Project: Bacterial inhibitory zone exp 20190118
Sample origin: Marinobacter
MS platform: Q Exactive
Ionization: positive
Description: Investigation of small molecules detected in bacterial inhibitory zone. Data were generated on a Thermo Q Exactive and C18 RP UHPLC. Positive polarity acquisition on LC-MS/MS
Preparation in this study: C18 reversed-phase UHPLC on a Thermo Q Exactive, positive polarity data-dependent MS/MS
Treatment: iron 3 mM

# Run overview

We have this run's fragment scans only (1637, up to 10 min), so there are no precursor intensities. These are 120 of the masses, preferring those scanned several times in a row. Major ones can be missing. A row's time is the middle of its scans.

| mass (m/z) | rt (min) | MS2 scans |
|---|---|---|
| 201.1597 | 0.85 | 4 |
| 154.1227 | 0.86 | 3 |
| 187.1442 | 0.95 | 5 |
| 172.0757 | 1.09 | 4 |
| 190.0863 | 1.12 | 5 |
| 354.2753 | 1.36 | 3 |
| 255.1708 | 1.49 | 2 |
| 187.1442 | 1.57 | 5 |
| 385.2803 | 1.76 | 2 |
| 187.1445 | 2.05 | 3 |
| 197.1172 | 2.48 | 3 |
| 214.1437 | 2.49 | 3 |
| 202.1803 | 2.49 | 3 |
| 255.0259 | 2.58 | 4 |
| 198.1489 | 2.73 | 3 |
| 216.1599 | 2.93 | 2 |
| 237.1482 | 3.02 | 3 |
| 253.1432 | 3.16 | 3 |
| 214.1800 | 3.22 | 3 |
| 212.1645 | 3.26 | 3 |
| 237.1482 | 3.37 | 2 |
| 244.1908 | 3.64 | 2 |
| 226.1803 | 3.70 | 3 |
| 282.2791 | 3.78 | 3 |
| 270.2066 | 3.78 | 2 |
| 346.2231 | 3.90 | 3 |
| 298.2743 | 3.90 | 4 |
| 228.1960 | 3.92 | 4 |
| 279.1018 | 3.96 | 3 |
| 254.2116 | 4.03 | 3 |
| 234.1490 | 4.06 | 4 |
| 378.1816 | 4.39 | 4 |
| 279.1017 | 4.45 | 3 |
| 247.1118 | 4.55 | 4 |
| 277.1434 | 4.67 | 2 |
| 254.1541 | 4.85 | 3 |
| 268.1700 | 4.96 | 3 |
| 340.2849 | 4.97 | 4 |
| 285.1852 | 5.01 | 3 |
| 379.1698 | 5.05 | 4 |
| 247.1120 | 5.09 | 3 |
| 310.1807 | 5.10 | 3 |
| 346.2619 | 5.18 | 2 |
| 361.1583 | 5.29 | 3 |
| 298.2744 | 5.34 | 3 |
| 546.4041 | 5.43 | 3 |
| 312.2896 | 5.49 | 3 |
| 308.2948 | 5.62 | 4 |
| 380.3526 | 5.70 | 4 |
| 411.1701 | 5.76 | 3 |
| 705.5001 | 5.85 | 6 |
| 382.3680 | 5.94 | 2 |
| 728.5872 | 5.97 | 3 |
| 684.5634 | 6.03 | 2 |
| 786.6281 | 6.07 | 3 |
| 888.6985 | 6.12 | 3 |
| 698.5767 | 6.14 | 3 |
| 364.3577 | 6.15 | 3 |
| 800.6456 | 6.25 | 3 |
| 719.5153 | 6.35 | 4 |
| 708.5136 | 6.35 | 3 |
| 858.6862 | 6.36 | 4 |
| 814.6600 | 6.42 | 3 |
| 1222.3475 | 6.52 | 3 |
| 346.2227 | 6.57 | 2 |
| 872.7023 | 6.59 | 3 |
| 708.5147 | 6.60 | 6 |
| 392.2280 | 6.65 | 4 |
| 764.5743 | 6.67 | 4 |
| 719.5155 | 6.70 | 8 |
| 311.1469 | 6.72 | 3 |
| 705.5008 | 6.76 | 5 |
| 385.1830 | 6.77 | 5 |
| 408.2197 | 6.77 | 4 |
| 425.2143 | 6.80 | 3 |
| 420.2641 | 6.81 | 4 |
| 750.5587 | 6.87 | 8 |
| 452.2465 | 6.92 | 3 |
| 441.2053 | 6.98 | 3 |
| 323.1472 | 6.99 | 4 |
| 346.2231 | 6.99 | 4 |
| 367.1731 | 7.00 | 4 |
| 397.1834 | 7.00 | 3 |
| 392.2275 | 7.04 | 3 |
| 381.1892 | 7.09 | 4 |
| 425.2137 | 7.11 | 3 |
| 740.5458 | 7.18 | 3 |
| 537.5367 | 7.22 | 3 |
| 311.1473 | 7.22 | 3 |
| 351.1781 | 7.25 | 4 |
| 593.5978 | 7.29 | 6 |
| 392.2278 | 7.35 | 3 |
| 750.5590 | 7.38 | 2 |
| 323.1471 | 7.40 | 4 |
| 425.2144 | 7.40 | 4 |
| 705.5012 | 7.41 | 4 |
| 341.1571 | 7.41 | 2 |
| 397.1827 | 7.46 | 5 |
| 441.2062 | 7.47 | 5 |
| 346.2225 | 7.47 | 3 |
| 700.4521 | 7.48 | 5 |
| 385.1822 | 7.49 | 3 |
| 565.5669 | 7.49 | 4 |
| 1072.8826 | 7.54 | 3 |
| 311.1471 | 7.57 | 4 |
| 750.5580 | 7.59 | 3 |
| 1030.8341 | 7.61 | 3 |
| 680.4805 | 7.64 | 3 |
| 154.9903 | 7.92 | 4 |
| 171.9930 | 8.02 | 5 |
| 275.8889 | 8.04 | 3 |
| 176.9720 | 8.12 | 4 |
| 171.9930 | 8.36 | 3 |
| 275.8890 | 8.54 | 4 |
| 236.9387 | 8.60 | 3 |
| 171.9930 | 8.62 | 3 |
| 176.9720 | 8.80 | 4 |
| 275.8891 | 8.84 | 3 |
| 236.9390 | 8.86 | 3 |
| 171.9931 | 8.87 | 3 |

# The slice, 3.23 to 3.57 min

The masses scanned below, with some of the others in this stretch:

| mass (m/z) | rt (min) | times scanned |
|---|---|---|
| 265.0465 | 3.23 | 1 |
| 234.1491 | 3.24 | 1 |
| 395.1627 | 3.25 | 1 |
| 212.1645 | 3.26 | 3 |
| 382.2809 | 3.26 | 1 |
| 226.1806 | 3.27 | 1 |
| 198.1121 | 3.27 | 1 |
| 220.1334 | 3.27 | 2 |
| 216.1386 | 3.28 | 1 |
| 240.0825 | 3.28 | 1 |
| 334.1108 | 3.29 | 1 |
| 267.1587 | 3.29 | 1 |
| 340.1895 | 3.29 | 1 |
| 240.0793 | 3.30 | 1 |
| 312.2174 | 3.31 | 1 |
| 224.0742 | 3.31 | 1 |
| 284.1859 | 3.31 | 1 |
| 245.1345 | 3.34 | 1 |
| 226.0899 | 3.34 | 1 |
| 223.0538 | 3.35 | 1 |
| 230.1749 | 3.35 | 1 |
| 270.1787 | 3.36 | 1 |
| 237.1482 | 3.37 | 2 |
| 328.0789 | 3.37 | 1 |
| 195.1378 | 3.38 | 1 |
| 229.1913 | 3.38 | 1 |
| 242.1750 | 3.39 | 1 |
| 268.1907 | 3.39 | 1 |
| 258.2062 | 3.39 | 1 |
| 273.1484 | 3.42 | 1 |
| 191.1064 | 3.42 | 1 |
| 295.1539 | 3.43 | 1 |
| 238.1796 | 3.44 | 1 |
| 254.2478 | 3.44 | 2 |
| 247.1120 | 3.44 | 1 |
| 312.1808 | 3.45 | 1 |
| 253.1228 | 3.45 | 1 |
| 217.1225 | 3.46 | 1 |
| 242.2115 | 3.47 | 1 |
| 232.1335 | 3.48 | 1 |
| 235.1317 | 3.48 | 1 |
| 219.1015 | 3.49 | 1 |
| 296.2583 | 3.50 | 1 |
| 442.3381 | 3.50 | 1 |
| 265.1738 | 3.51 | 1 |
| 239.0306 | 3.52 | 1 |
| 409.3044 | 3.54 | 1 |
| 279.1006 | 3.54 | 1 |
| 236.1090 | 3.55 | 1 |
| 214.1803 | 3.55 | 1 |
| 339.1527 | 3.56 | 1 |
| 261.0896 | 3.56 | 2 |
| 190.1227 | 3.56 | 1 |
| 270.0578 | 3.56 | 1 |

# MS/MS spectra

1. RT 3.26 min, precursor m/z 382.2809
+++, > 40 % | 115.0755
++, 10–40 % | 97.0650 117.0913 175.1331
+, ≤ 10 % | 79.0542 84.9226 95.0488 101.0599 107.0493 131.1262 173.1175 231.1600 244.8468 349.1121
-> Ion C18H40NO7+, likely [M+NH4]+ of C18H36O7; structure open. Confidence 0.97. Class: Organooxygen compounds.
Candidates for C18H36O7 [M+NH4]+, with the chance of each:
CC(O)COC(C)COC(C)COC(C)COC(C)COCC1CO1 (in silico), p=7%
CC(O)COC(C)COCC(C)OCC(C)OCC1COC(C)(C)O1, p=4%
CC(=O)COCC(C)OCC(C)OCC(C)OCC(C)OCC(C)O (in silico), p=3%
none of these, p=86%
Peaks:
79.0542: C6H7+
97.0650: C6H9O+
101.0599: C5H9O2+
107.0493: C7H7O+
115.0755: C6H11O2+
117.0913: C6H13O2+
173.1175: C9H17O3+
175.1331: C9H19O3+

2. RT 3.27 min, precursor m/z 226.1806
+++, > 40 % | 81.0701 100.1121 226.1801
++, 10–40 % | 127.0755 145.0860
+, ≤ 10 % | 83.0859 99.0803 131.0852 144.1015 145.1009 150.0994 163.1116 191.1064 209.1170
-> Ion C13H24NO2+, likely [M+H]+ of C13H23NO2; structure open. Confidence 0.85.
Peaks:
81.0701: C6H9+
83.0859: C6H11+
99.0803: C6H11O+
100.1121: C6H14N+
127.0755: C7H11O2+ (loss of C6H13N)
131.0852: C10H11+
144.1015: C7H14NO2+ (loss of C6H10)
145.1009: C11H13+
163.1116: C11H15O+
226.1801: C13H24NO2+ precursor

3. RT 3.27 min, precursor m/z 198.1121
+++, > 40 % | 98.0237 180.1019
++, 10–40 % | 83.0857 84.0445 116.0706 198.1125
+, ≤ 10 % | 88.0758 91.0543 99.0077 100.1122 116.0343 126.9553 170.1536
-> Ion C10H16NO3+, likely [M+H]+ of C10H15NO3; structure open. Confidence 0.93.
Candidates for C10H15NO3 [M+H]+, with the chance of each:
4-(cyclohexylamino)-4-oxobut-2-enoic acid, O=C(O)C=CC(=O)NC1CCCCC1, p=17%
none of these, p=83%
Peaks:
83.0857: C6H11+
84.0445: C4H6NO+
88.0758: C4H10NO+
91.0543: C7H7+
98.0237: C4H4NO2+
99.0077: C4H3O3+ (loss of C6H13N)
100.1122: C6H14N+ (loss of C4H2O3)
116.0343: C4H6NO3+ (loss of C6H10)
116.0706: C5H10NO2+ (loss of C5H6O)
180.1019: C10H14NO2+ (loss of H2O)
198.1125: C10H16NO3+ precursor

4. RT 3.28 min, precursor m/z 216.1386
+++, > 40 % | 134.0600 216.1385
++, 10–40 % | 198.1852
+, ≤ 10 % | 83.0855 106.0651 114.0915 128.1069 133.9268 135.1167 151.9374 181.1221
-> Ion C14H18NO+, likely [M+H]+ of C14H17NO; structure open. Confidence 0.74.
Candidates for C14H17NO [M+H]+, with the chance of each:
3-cyclohexyl-1H-indol-5-ol, Oc1ccc2[nH]cc(C3CCCCC3)c2c1, p=8%
6-cyclohexyl-1,3-dihydroindol-2-one, O=C1Cc2ccc(C3CCCCC3)cc2N1, p=4%
none of these, p=88%
Peaks:
83.0855: C6H11+
114.0915: C6H12NO+
128.1069: C7H14NO+ (loss of C7H4)
134.0600: C8H8NO+ (loss of C6H10)
216.1385: C14H18NO+ precursor

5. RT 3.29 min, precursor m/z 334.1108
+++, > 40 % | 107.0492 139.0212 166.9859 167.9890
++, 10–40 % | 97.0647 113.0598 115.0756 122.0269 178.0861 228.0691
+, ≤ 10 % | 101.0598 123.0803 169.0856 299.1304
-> Best ion formula, uncertain: C17H20NO4S+. Confidence 0.83.
Peaks:
97.0647: C6H9O+
101.0598: C5H9O2+
107.0492: C7H7O+
113.0598: C6H9O2+
115.0756: C6H11O2+
122.0269: C3H8NO2S+
139.0212: C7H7OS+
169.0856: C9H13O3+
178.0861: C10H12NO2+
228.0691: C10H14NO3S+

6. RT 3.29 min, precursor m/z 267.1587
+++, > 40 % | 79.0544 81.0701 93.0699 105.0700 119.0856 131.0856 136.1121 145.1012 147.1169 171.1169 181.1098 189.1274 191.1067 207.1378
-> Best ion formula, uncertain: C15H23O4+. Confidence 0.80.
Peaks:
79.0544: C6H7+
81.0701: C6H9+
93.0699: C7H9+
105.0700: C8H9+
119.0856: C9H11+
131.0856: C10H11+
145.1012: C11H13+
147.1169: C11H15+
171.1169: C13H15+
189.1274: C13H17O+ (loss of C2H6O3)
191.1067: C12H15O2+ (loss of C3H8O2)
207.1378: C13H19O2+ (loss of C2H4O2)

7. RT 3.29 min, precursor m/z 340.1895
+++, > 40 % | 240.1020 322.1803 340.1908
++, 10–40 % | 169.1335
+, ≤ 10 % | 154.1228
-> Best ion formula, uncertain: C21H26NO3+. Confidence 0.78.
Peaks:
154.1228: C9H16NO+
240.1020: C15H14NO2+
322.1803: C21H24NO2+ (loss of H2O)
340.1908: C21H26NO3+ precursor

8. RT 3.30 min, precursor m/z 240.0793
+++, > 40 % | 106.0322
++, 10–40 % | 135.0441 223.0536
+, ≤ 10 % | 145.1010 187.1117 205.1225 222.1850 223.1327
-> Tentative formulas, best first: C10H14N3O2S+, score 0.66. If right, neutral C10H13N3O2S, [M+H]+. If C10H14N3O2S+: peaks explained: 223.0536 C10H11N2O2S+, 135.0441 C8H7O2+, 106.0322 C3H8NOS+. Precursor loses NH3 to 223.0536.

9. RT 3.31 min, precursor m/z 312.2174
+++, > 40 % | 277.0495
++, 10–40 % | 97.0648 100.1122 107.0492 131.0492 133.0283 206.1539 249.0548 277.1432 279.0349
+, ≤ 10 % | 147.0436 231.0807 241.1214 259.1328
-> Low-mass fragments fit 100.1122 C6H14N+.

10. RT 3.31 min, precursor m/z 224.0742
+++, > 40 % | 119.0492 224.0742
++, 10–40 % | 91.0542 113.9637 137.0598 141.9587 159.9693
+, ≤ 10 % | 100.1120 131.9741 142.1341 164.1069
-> Best ion formula, uncertain: C11H14NO2S+. Confidence 0.74.
Peaks:
91.0542: C7H7+
113.9637: C3NO2S+
119.0492: C8H7O+
137.0598: C8H9O2+ (loss of C3H5NS)
164.1069: C10H14NO+ (loss of COS)
224.0742: C11H14NO2S+ precursor

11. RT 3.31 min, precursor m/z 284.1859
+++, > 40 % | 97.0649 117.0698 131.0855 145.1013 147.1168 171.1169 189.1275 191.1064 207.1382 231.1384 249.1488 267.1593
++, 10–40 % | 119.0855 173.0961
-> Ion C15H26NO4+, likely [M+NH4]+ of C15H22O4; structure open. Confidence 0.99.
Peaks:
97.0649: C6H9O+
117.0698: C9H9+
119.0855: C9H11+
131.0855: C10H11+
145.1013: C11H13+
147.1168: C11H15+
171.1169: C13H15+
173.0961: C12H13O+
189.1275: C13H17O+
191.1064: C12H15O2+
207.1382: C13H19O2+ (loss of C2H7NO2)
231.1384: C15H19O2+ (loss of 2 H2O + NH3)
249.1488: C15H21O3+ (loss of H2O + NH3)
267.1593: C15H23O4+ (loss of NH3)

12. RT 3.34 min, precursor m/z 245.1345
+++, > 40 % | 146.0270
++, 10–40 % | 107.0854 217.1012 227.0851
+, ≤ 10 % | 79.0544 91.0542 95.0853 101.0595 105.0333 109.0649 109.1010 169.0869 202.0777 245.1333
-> Low-mass fragments fit 107.0854 C8H11+, 91.0542 C7H7+, 79.0544 C6H7+.

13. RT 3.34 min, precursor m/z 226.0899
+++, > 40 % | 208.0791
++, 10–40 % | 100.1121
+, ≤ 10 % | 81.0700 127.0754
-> Ion C11H16NO2S+, likely [M+H]+ of C11H15NO2S; structure open. Confidence 0.75.
Candidates for C11H15NO2S [M+H]+, with the chance of each:
2-(3-hydroxypiperidin-1-yl)-1-thiophen-2-ylethanone, O=C(CN1CCCC(O)C1)c1cccs1, p=17%
none of these, p=83%
Peaks:
81.0700: C6H9+
127.0754: C7H11O2+ (loss of C4H5NS)
208.0791: C11H14NOS+ (loss of H2O)

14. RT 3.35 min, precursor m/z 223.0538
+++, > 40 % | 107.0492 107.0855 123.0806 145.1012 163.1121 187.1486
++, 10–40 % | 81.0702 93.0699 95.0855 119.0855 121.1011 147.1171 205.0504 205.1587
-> Low-mass fragments fit 119.0855 C9H11+, 107.0855 C8H11+, 95.0855 C7H11+, 93.0699 C7H9+, 81.0702 C6H9+.

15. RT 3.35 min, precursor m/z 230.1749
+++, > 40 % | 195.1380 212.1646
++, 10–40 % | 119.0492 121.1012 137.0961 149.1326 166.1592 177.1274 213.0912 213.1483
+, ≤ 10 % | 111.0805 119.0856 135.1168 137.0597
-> Ion formula C12H24NO3+; adduct and structure open. Confidence 1.00. Class: Lactones.
Peaks:
111.0805: C7H11O+
119.0492: C8H7O+
119.0856: C9H11+
121.1012: C9H13+
135.1168: C10H15+
137.0961: C9H13O+
149.1326: C11H17+
166.1592: C11H20N+ (loss of CH2O2 + H2O)
177.1274: C12H17O+ (loss of 2 H2O + NH3)
195.1380: C12H19O2+ (loss of H2O + NH3)
212.1646: C12H22NO2+ (loss of H2O)
213.1483: C12H21O3+ (loss of NH3)

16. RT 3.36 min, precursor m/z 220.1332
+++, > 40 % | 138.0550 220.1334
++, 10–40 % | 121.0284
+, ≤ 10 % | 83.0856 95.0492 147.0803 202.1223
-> Ion C13H18NO2+, likely [M+H]+ of C13H17NO2; structure open. Confidence 1.00. Class: Benzene and substituted derivatives.
Candidates for C13H17NO2 [M+H]+, with the chance of each:
N-cyclohexyl-4-hydroxybenzamide, O=C(NC1CCCCC1)c1ccc(O)cc1, p=10%
N-cyclohexyl-2-hydroxybenzamide, O=C(NC1CCCCC1)c1ccccc1O, p=8%
none of these, p=82%
Peaks:
83.0856: C6H11+
95.0492: C6H7O+
121.0284: C7H5O2+ (loss of C6H13N)
138.0550: C7H8NO2+ (loss of C6H10)
202.1223: C13H16NO+ (loss of H2O)
220.1334: C13H18NO2+ precursor

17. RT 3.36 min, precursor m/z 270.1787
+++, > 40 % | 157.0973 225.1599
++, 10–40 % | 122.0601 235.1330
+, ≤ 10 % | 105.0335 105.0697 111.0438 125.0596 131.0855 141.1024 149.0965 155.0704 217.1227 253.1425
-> No confident match or formula.

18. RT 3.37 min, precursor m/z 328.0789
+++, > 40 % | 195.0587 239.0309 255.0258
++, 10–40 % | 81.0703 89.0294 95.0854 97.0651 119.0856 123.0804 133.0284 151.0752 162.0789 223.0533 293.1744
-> Tentative formulas, best first: C13H18N3O3S2+, score 0.32. Low-mass fragments fit 119.0856 C9H11+, 97.0651 C6H9O+, 95.0854 C7H11+, 81.0703 C6H9+.

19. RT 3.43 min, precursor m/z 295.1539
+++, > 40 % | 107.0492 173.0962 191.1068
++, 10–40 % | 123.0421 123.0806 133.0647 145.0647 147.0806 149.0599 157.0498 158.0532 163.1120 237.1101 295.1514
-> Ion C16H23O5+, likely [M+H]+ of C16H22O5; structure open. Confidence 0.74.
Peaks:
107.0492: C7H7O+
133.0647: C9H9O+
145.0647: C10H9O+
147.0806: C10H11O+
149.0599: C9H9O2+
157.0498: C7H9O4+
163.1120: C11H15O+
173.0962: C12H13O+
191.1068: C12H15O2+
295.1514: C16H23O5+ precursor

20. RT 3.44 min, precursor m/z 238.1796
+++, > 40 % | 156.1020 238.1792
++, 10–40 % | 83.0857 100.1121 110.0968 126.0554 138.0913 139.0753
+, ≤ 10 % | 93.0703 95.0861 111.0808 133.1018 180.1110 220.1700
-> Ion formula C14H24NO2+; adduct and structure open. Confidence 0.99.
Peaks:
83.0857: C6H11+
93.0703: C7H9+
95.0861: C7H11+
100.1121: C6H14N+
110.0968: C7H12N+
111.0808: C7H11O+
126.0554: C6H8NO2+
133.1018: C10H13+
138.0913: C8H12NO+
139.0753: C8H11O2+ (loss of C6H13N)
156.1020: C8H14NO2+ (loss of C6H10)
220.1700: C14H22NO+ (loss of H2O)
238.1792: C14H24NO2+ precursor

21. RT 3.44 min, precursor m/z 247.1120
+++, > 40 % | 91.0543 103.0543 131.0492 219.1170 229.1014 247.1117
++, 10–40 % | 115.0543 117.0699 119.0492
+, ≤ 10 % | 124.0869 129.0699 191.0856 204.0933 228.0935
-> Ion formula C18H15O+; adduct and structure open. Confidence 1.00.
Peaks:
91.0543: C7H7+
103.0543: C8H7+
115.0543: C9H7+
117.0699: C9H9+
119.0492: C8H7O+
129.0699: C10H9+
131.0492: C9H7O+
191.0856: C15H11+ (loss of C3H4O)
219.1170: C17H15+ (loss of CO)
229.1014: C18H13+ (loss of H2O)
247.1117: C18H15O+ precursor

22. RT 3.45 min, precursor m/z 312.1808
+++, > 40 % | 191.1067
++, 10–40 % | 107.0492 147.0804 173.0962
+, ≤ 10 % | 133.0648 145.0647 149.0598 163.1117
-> Ion C16H26NO5+, likely [M+NH4]+ of C16H22O5; structure open. Confidence 0.87.
Peaks:
107.0492: C7H7O+
133.0648: C9H9O+
147.0804: C10H11O+
149.0598: C9H9O2+
163.1117: C11H15O+
191.1067: C12H15O2+

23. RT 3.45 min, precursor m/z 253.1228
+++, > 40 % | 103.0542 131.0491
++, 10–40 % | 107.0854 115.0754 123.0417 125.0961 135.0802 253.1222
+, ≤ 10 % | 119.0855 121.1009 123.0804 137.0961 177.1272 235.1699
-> Best ion formula, uncertain: C17H17O2+. Confidence 0.84.
Peaks:
103.0542: C8H7+
107.0854: C8H11+
115.0754: C6H11O2+
119.0855: C9H11+
121.1009: C9H13+
131.0491: C9H7O+
135.0802: C9H11O+
137.0961: C9H13O+
253.1222: C17H17O2+ precursor

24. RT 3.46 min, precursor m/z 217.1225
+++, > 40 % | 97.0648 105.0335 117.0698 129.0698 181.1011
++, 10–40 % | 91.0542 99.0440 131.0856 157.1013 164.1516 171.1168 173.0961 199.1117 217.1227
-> Ion formula C14H17O2+; adduct and structure open. Confidence 1.00.
Peaks:
91.0542: C7H7+
97.0648: C6H9O+
99.0440: C5H7O2+
105.0335: C7H5O+
117.0698: C9H9+
129.0698: C10H9+ (loss of C4H8O2)
131.0856: C10H11+ (loss of C4H6O2)
157.1013: C12H13+ (loss of C2H4O2)
171.1168: C13H15+ (loss of CH2O2)
173.0961: C12H13O+ (loss of C2H4O)
181.1011: C14H13+ (loss of 2 H2O)
199.1117: C14H15O+ (loss of H2O)
217.1227: C14H17O2+ precursor

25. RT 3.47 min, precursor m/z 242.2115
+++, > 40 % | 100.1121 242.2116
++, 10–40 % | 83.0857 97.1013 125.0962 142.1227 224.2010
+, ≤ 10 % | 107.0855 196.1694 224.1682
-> Ion C14H28NO2+, likely [M+H]+ of C14H27NO2; structure open. Confidence 0.93.
Candidates for C14H27NO2 [M+H]+, with the chance of each:
O=C(CCCCCCCO)NC1CCCCC1 (in silico), p=15%
none of these, p=85%
Peaks:
83.0857: C6H11+
97.1013: C7H13+
100.1121: C6H14N+
107.0855: C8H11+
125.0962: C8H13O+
142.1227: C8H16NO+
196.1694: C12H22NO+ (loss of C2H6O)
224.2010: C14H26NO+ (loss of H2O)
242.2116: C14H28NO2+ precursor

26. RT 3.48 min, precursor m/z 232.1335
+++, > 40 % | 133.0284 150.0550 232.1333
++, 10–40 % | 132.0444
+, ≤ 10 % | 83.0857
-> Ion C14H18NO2+, likely [M+H]+ of C14H17NO2; structure open. Confidence 0.99.
Candidates for C14H17NO2 [M+H]+, with the chance of each:
3-(cyclohexylamino)-3H-2-benzofuran-1-one, O=C1OC(NC2CCCCC2)c2ccccc21, p=31%
2-cyclohexyl-3-hydroxy-3H-isoindol-1-one, O=C1c2ccccc2C(O)N1C1CCCCC1, p=3%
none of these, p=66%
Peaks:
83.0857: C6H11+
132.0444: C8H6NO+
133.0284: C8H5O2+ (loss of C6H13N)
150.0550: C8H8NO2+ (loss of C6H10)
232.1333: C14H18NO2+ precursor

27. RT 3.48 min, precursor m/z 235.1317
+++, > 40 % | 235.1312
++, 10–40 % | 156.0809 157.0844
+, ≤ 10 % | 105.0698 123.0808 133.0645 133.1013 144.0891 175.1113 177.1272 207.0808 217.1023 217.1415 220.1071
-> Precursor loses C6H6 to 157.0844. Low-mass fragments fit 156.0809 C11H10N+.

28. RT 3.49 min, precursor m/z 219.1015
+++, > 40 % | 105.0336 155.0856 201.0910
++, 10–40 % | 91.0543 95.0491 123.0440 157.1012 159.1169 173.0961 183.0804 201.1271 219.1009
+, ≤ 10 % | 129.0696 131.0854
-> Ion formula C13H15O3+; adduct and structure open. Confidence 1.00.
Peaks:
91.0543: C7H7+
95.0491: C6H7O+
105.0336: C7H5O+
123.0440: C7H7O2+ (loss of C6H8O)
129.0696: C10H9+ (loss of C3H6O3)
131.0854: C10H11+ (loss of C3H4O3)
155.0856: C12H11+ (loss of CH2O2 + H2O)
157.1012: C12H13+ (loss of CH2O3)
173.0961: C12H13O+ (loss of CH2O2)
183.0804: C13H11O+ (loss of 2 H2O)
201.0910: C13H13O2+ (loss of H2O)
219.1009: C13H15O3+ precursor

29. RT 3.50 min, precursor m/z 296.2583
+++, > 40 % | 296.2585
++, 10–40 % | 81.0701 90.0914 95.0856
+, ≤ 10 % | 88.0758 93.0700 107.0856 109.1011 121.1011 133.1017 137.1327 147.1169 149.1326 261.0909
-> Ion C18H34NO2+, likely [M+H]+ of C18H33NO2; structure open. Confidence 0.78.
Peaks:
81.0701: C6H9+
88.0758: C4H10NO+
90.0914: C4H12NO+
93.0700: C7H9+
95.0856: C7H11+
107.0856: C8H11+
109.1011: C8H13+
121.1011: C9H13+
133.1017: C10H13+
137.1327: C10H17+
147.1169: C11H15+
149.1326: C11H17+
296.2585: C18H34NO2+ precursor

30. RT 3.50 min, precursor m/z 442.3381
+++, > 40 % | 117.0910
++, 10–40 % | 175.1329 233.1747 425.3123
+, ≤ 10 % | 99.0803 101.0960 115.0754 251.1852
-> [M+NH4]+ of C21H44O8, probably PPG (7), CC(O)COC(C)COC(C)COC(C)COC(C)COC(C)COC(C)CO. Confidence 0.76.
Candidates for C21H44O8 [M+NH4]+, with the chance of each:
PPG (7), CC(O)COC(C)COC(C)COC(C)COC(C)COC(C)COC(C)CO, p=76%
CC(O)COCC(C)OCC(C)OCC(C)OCC(C)OCC(C)OCC(C)O, p=4%
none of these, p=20%
Peaks:
99.0803: C6H11O+
115.0754: C6H11O2+
117.0910: C6H13O2+
175.1329: C9H19O3+
233.1747: C12H25O4+
251.1852: C12H27O5+
425.3123: C21H45O8+ (loss of NH3)

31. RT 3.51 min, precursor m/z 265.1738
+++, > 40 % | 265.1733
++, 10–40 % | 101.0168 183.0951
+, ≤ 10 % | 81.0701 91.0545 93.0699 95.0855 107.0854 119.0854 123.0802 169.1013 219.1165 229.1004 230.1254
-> Tentative formulas, best first: C15H25N2S+, score 0.16. Low-mass fragments fit 119.0854 C9H11+, 107.0854 C8H11+, 95.0855 C7H11+, 93.0699 C7H9+, 91.0545 C7H7+, 81.0701 C6H9+. Often a marker: 91.0545 (benzyl or tropylium); isomers are possible.

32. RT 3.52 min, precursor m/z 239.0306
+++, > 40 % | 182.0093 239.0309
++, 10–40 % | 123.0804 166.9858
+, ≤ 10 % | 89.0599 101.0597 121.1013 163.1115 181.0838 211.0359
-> Tentative formulas, best first: C10H11N2OS2+, score 0.75; C9H7N2O6+, score 0.13. If right, neutral C10H10N2OS2, [M+H]+.

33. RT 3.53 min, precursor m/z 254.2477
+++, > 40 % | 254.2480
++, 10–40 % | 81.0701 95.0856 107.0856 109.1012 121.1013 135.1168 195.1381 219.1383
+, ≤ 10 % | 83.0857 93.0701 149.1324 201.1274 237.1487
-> Ion formula C16H32NO+; adduct and structure open. A better scan would help confirm this. Confidence 0.92.
Candidates for C16H28O [M+NH4]+, with the chance of each:
3-methoxy-3,7,11-trimethyldodeca-1,6,10-triene, C=CC(C)(CCC=C(C)CCC=C(C)C)OC, p=16%
1-methoxy-3,7,11-trimethyldodeca-2,6,10-triene, COCC=C(C)CCC=C(C)CCC=C(C)C, p=4%
none of these, p=80%
Peaks:
81.0701: C6H9+
83.0857: C6H11+
93.0701: C7H9+
95.0856: C7H11+
107.0856: C8H11+
109.1012: C8H13+
121.1013: C9H13+
135.1168: C10H15+
254.2480: C16H32NO+ precursor

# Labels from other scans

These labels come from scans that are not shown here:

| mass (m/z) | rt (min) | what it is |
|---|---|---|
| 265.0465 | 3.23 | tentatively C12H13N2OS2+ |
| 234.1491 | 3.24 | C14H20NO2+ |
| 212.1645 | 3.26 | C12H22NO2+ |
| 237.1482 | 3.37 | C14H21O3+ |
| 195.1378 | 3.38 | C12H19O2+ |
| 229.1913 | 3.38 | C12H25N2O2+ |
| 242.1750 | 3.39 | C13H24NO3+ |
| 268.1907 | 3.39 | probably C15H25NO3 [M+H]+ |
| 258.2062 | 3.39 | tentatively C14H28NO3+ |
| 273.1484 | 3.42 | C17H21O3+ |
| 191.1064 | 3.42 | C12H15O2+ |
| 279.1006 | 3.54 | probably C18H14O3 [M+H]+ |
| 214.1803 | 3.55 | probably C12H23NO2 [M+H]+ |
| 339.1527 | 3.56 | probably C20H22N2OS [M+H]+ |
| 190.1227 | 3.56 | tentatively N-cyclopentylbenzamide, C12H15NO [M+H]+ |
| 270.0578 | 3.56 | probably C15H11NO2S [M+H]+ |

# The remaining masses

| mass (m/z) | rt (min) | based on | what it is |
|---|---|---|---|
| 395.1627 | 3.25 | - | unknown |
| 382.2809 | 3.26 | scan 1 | probably C18H36O7 [M+NH4]+ |
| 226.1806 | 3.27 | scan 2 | probably C13H23NO2 [M+H]+ |
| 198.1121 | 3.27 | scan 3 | probably C10H15NO3 [M+H]+ |
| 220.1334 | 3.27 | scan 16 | probably C13H17NO2 [M+H]+ |
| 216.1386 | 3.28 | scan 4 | probably C14H17NO [M+H]+ |
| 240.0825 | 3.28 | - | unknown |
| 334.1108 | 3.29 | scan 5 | tentatively C17H20NO4S+ |
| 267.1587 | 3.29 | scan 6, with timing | probably [M+H]+ of the molecule that gives 284.1859 (C15H22O4) |
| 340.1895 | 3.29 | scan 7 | tentatively C21H26NO3+ |
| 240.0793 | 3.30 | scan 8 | unknown |
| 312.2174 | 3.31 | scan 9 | unknown |
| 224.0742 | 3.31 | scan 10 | tentatively C11H14NO2S+ |
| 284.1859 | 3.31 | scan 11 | probably C15H22O4 [M+NH4]+ |
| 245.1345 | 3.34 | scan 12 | unknown |
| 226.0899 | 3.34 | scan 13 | probably C11H15NO2S [M+H]+ |
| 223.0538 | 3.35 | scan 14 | unknown |
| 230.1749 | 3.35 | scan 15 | C12H24NO3+ |
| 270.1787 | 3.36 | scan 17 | unknown |
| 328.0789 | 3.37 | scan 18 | unknown |
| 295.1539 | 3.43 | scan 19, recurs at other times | probably C16H22O5 [M+H]+ (perhaps background, or a peak's tail) |
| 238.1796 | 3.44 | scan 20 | C14H24NO2+ |
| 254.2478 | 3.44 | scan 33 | probably C16H32NO+ |
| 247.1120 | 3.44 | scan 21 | C18H15O+ |
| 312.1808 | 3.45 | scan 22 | probably C16H22O5 [M+NH4]+ |
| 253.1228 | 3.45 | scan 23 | tentatively C17H17O2+ |
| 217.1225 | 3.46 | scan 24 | C14H17O2+ |
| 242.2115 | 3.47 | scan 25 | probably C14H27NO2 [M+H]+ |
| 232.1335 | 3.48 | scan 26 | probably C14H17NO2 [M+H]+ |
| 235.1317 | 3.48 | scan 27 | unknown |
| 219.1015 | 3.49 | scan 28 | C13H15O3+ |
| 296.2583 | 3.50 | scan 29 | probably C18H33NO2 [M+H]+ |
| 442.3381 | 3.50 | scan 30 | likely PPG (7), C21H44O8 [M+NH4]+, usually a lab contaminant |
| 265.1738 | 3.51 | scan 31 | unknown |
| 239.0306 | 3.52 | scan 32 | unknown |
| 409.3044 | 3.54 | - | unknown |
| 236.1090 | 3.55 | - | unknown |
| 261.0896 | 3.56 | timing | probably [M+H-H2O]+ of the molecule that gives 279.1006 (C18H14O3) |

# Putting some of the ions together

- At 3.31 min, 2 masses probably come from one molecule, C15H22O4: 284.1859 [M+NH4]+ and 267.1587 [M+H]+.
- At 3.54 min, 2 masses probably come from one molecule, C18H14O3: 279.1006 [M+H]+ and 261.0896 [M+H-H2O]+.